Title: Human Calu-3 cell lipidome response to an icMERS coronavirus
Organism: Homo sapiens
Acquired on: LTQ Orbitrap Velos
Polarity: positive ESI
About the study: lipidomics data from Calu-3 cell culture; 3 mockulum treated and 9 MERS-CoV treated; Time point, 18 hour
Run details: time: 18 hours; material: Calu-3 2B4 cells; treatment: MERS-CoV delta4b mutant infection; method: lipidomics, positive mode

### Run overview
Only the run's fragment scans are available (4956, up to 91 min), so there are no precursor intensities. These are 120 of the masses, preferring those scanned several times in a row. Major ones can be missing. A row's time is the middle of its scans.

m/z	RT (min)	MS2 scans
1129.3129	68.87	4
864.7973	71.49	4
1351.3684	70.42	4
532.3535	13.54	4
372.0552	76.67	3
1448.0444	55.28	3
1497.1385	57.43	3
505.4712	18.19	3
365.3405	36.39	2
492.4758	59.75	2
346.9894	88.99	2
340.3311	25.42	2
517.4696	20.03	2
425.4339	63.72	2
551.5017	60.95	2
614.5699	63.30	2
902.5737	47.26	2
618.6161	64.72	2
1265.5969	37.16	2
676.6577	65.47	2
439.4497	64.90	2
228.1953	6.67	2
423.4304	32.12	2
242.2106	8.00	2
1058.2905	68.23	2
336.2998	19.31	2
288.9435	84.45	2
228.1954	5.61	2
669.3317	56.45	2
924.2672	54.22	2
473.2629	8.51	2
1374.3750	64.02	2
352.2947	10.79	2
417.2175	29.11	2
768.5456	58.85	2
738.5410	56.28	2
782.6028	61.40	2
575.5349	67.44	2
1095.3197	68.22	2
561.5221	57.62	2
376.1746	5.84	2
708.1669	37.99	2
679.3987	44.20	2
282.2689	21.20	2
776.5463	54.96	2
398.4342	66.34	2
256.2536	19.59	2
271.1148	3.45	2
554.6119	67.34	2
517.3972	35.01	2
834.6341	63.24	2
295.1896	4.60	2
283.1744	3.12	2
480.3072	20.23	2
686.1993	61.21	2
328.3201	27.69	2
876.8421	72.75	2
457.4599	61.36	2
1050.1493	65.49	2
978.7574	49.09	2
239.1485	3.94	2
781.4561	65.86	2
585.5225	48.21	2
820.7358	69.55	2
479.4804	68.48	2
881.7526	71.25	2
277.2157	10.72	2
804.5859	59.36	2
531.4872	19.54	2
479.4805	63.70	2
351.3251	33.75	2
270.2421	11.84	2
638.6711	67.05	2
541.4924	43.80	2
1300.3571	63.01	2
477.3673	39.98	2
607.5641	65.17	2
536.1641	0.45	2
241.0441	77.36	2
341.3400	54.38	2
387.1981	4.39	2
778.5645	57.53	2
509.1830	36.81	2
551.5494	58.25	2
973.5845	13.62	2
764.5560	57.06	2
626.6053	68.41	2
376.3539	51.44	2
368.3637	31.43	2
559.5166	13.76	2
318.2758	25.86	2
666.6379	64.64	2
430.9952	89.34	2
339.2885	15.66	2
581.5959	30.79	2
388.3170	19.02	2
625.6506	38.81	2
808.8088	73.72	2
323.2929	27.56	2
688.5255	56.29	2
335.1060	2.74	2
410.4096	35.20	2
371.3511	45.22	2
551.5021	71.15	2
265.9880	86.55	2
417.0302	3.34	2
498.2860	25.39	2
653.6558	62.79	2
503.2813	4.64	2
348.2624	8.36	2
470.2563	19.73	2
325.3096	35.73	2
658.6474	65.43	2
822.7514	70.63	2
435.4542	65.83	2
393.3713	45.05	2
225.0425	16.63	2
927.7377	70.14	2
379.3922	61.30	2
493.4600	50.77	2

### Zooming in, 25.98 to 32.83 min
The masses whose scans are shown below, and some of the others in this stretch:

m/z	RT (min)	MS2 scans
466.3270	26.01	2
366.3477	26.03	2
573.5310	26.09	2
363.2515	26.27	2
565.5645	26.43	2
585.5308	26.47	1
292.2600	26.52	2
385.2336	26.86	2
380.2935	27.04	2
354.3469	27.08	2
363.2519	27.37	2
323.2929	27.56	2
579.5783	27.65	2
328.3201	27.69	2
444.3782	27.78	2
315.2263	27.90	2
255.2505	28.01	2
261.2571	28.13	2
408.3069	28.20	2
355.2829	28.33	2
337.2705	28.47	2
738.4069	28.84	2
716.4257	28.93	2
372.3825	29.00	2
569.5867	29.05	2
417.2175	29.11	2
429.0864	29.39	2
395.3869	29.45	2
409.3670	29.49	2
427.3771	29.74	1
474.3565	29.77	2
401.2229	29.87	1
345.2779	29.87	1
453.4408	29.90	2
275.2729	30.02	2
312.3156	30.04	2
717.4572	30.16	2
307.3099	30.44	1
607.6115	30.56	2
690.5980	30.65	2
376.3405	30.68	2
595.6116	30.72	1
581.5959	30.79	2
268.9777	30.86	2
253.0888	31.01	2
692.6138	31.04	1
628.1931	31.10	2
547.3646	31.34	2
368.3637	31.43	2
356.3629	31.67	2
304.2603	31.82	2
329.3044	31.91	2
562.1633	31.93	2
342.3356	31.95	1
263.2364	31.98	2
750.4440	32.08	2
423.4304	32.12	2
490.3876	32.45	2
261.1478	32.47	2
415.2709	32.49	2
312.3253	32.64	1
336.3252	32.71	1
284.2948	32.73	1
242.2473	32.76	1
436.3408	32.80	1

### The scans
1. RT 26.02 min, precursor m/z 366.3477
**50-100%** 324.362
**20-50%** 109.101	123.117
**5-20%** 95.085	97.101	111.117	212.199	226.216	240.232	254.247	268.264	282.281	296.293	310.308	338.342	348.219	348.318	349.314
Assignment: Low-mass fragments fit 123.117 C9H15+, 111.117 C8H15+, 109.101 C8H13+, 97.101 C7H13+.

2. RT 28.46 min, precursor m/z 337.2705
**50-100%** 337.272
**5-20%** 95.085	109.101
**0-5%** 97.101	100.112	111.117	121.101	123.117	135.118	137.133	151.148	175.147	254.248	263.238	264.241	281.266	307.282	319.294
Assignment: Low-mass fragments fit 137.133 C10H17+, 135.118 C10H15+, 123.117 C9H15+, 121.101 C9H13+, 111.117 C8H15+, 109.101 C8H13+, 100.112 C6H14N+, 97.101 C7H13+, 95.085 C7H11+.

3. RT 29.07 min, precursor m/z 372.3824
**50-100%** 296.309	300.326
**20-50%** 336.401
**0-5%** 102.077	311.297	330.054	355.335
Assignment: The ion is C23H50NO2+. Confidence 0.99.
Annotated peaks:
  300.326 C19H42NO+ (loss of C4H8O)

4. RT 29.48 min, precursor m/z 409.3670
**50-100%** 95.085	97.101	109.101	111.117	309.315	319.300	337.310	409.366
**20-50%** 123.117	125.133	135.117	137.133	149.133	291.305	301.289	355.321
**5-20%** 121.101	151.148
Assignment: The ion is C26H49O3+. Confidence 0.93.
Annotated peaks:
  409.366 precursor
  355.321 C22H43O3+ (loss of C4H6)
  337.310 C22H41O2+ (loss of C4H8O)
  319.300 C22H39O+ (loss of C4H10O2)
  309.315 C21H41O+ (loss of C5H8O2)
  291.305 C21H39+ (loss of C5H10O3)
  151.148 C11H19+
  149.133 C11H17+
  137.133 C10H17+
  135.117 C10H15+
  125.133 C9H17+
  123.117 C9H15+
  121.101 C9H13+
  111.117 C8H15+
  109.101 C8H13+
  97.101 C7H13+
  95.085 C7H11+

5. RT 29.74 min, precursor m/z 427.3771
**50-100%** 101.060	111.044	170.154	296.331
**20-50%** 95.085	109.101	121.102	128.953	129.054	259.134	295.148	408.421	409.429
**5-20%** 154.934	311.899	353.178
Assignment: Best ion formula, uncertain: C26H51O4+.

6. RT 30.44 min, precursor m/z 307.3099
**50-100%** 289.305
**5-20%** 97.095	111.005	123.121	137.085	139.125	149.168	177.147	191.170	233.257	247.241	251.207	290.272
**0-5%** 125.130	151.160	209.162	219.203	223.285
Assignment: Best ion formula, uncertain: C20H39N2+. Some main peaks are unassigned, so the spectrum may be mixed.

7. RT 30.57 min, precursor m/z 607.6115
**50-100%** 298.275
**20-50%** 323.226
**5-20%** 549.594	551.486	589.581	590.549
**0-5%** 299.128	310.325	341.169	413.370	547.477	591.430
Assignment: Formula candidates: C39H79N2O2+ 0.59. The first would be C39H78N2O2 as [M+H]+.

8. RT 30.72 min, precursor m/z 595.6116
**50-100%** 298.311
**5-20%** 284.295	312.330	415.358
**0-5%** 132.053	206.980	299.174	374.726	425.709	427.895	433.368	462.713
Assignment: The ion is C38H79N2O2+. A better scan would help confirm this. Confidence 0.94.
Annotated peaks:
  298.311 C19H40NO+
  284.295 C18H38NO+

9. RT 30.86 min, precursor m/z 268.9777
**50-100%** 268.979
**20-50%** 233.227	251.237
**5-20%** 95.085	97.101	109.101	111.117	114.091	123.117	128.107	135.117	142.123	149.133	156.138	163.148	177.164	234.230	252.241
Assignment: Unknown.

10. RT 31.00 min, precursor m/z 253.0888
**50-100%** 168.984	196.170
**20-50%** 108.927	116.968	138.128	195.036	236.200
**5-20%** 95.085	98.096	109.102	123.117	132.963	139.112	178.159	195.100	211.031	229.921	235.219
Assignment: Low-mass fragments fit 139.112 C9H15O+, 123.117 C9H15+, 109.102 C8H13+, 95.085 C7H11+.

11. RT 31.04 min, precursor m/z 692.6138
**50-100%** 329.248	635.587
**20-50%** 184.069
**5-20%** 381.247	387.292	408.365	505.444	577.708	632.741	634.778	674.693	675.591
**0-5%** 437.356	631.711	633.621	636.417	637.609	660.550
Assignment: Neutral losses: NH3 to 675.591. Formula candidates: C43H82NO5+ 0.24.

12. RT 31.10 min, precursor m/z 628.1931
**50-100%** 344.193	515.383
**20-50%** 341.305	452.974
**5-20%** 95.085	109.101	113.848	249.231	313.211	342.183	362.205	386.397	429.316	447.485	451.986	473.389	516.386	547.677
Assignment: Low-mass fragments fit 109.101 C8H13+, 95.085 C7H11+.

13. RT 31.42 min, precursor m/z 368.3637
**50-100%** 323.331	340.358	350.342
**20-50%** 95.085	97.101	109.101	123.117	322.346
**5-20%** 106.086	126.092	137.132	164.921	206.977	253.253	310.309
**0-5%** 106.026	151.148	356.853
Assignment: Low-mass fragments fit 137.132 C10H17+, 126.092 C7H12NO+, 123.117 C9H15+, 109.101 C8H13+, 106.086 C4H12NO2+, 97.101 C7H13+, 95.085 C7H11+.

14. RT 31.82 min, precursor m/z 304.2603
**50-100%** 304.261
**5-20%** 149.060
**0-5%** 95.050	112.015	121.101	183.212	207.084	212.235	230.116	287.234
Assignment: The ion is C18H35NNaO+. This ion alone may not settle the call.

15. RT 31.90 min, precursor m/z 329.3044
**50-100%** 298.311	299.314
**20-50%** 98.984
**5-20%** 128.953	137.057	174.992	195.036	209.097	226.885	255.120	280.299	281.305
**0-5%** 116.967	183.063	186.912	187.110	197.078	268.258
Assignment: The ion is C20H41O3+. A better scan would help confirm this.

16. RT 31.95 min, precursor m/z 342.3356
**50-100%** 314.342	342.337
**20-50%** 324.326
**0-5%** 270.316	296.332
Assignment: Ion C21H44NO2+, likely [M+H]+ of C21H43NO2; structure open. Confidence 0.89.
Annotated peaks:
  342.337 precursor
  324.326 C21H42NO+ (loss of H2O)
  314.342 C20H44NO+ (loss of CO)

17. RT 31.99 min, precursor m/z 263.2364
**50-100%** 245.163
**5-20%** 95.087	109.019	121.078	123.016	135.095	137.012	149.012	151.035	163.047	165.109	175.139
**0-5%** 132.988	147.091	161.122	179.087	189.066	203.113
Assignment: The ion is C18H31O+. A better scan would help confirm this. Some main peaks are unassigned, so the spectrum may be mixed.

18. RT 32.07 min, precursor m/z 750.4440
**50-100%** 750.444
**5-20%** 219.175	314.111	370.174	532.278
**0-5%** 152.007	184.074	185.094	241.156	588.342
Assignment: Ion C44H61N3NaO6+, likely [M+Na]+ of C44H61N3O6; structure open. Confidence 0.86.
Annotated peaks:
  750.444 precursor
  532.278 C29H39N3NaO5+
  370.174 C18H25N3NaO4+
  314.111 C14H17N3NaO4+
  219.175 C15H23O+
  185.094 C11H14NaO+
  152.007 C3H3N3NaO3+
Ranked candidates for C44H61N3O6 [M+Na]+:
  CC(C)(C)c1cc(Cn2c(=O)n(Cc3cc(C(C)(C)C)c(O)c(C(C)(C)C)c3)c(=O)n(Cc3cc(C(C)(C)C)c(O)c(C(C)(C)C)c3)c2=O)ccc1O 0.24
  CCCCc1cc(O)ccc1Cn1c(=O)n(Cc2cc(CCCC)c(O)c(CCCC)c2)c(=O)n(Cc2cc(CCCC)c(O)c(CCCC)c2)c1=O 0.03
  none of these 0.73

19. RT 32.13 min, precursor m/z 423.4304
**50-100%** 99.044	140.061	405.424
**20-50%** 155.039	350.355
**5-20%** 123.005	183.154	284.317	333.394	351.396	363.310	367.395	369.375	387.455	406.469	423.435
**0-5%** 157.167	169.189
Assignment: Best ion formula, uncertain: C27H55N2O+. A better scan would help confirm this.

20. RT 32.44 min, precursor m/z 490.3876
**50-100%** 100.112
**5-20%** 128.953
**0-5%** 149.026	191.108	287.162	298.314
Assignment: Best ion formula, uncertain: C30H52NO4+. Confidence 0.71.
Annotated peaks:
  100.112 C6H14N+

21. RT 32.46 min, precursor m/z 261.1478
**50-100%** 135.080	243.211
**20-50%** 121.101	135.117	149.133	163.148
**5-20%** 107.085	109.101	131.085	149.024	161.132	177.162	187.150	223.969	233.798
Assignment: Best ion formula, uncertain: C16H21O3+. Confidence 0.81.
Annotated peaks:
  163.148 C12H19+ (loss of C4H2O3)
  161.132 C12H17+ (loss of C4H4O3)
  149.133 C11H17+ (loss of C5H4O3)
  149.024 C8H5O3+ (loss of C8H16)
  135.117 C10H15+ (loss of C6H6O3)
  135.080 C9H11O+ (loss of C7H10O2)
  131.085 C10H11+ (loss of C6H10O3)
  121.101 C9H13+ (loss of C7H8O3)
  109.101 C8H13+ (loss of C8H8O3)
  107.085 C8H11+ (loss of C8H10O3)

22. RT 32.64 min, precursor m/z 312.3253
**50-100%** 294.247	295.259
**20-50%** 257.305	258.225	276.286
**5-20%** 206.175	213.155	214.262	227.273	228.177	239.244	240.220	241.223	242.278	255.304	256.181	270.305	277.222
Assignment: Best ion formula, uncertain: C20H42NO+. Some main peaks are unassigned, so the spectrum may be mixed.

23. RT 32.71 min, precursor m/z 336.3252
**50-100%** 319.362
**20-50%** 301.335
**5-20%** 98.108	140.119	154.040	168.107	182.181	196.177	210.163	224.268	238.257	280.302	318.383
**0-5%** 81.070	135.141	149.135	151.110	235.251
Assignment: Best ion formula, uncertain: C22H42NO+. A better scan would help confirm this.

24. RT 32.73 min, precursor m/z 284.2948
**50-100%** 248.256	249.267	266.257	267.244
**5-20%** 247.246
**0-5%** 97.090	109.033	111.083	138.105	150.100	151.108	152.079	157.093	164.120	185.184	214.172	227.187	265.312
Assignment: Best ion formula, uncertain: C18H38NO+. A better scan would help confirm this. Some main peaks are unassigned, so the spectrum may be mixed.

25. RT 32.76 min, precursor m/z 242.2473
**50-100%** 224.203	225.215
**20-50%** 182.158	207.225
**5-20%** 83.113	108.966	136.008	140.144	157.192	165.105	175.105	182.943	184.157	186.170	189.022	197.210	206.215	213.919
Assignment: Best ion formula, uncertain: C15H32NO+. A better scan would help confirm this. Some main peaks are unassigned, so the spectrum may be mixed.

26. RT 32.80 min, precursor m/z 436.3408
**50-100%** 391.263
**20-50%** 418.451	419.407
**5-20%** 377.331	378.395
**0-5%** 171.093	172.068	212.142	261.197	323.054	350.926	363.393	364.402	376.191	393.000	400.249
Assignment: Best ion formula, uncertain: C26H46NO4+. Some main peaks are unassigned, so the spectrum may be mixed.

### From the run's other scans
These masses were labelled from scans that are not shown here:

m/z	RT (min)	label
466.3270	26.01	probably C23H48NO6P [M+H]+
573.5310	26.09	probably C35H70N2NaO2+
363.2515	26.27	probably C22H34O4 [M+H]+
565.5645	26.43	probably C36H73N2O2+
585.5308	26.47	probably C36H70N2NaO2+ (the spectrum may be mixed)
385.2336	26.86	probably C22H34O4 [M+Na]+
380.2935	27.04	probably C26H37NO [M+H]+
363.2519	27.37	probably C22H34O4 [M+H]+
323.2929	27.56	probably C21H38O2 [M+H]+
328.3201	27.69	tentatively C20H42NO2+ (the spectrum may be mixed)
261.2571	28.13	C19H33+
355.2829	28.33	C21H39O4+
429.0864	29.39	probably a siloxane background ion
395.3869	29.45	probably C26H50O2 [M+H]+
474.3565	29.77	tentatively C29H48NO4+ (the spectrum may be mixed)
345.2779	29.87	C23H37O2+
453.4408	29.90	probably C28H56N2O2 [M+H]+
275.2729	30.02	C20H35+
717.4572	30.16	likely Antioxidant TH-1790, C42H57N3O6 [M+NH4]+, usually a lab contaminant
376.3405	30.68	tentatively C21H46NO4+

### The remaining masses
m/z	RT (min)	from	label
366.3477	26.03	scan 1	unknown
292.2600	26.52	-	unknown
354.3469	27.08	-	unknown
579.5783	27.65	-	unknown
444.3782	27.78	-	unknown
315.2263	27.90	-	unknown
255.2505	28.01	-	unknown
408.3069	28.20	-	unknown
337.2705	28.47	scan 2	unknown
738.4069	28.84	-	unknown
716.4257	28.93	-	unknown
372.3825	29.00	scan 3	C23H50NO2+
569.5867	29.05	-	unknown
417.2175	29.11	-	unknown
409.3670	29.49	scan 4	C26H49O3+
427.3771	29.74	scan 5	tentatively C26H51O4+
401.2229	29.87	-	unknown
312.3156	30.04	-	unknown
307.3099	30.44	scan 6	tentatively C20H39N2+ (the spectrum may be mixed)
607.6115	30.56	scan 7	unknown
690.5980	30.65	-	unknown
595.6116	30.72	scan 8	probably C38H79N2O2+
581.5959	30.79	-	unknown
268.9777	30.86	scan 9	unknown
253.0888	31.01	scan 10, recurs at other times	unknown (perhaps background, or a peak's tail)
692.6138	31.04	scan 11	unknown
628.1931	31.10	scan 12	unknown
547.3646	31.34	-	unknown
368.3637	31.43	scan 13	unknown
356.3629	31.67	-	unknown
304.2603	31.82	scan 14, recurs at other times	probably C18H35NNaO+ (perhaps background, or a peak's tail)
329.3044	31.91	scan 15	probably C20H41O3+
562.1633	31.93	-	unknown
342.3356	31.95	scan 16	probably C21H43NO2 [M+H]+
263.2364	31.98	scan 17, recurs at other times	probably C18H31O+ (the spectrum may be mixed) (perhaps background, or a peak's tail)
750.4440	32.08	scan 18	probably C44H61N3O6 [M+Na]+
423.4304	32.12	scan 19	tentatively C27H55N2O+
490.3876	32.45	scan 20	tentatively C30H52NO4+
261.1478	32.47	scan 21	tentatively C16H21O3+
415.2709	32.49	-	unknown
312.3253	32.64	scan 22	tentatively C20H42NO+ (the spectrum may be mixed)
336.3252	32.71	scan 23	tentatively C22H42NO+
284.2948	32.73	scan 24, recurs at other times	tentatively C18H38NO+ (the spectrum may be mixed) (perhaps background, or a peak's tail)
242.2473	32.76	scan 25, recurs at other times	tentatively C15H32NO+ (the spectrum may be mixed) (perhaps background, or a peak's tail)
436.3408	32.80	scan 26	tentatively C26H46NO4+ (the spectrum may be mixed)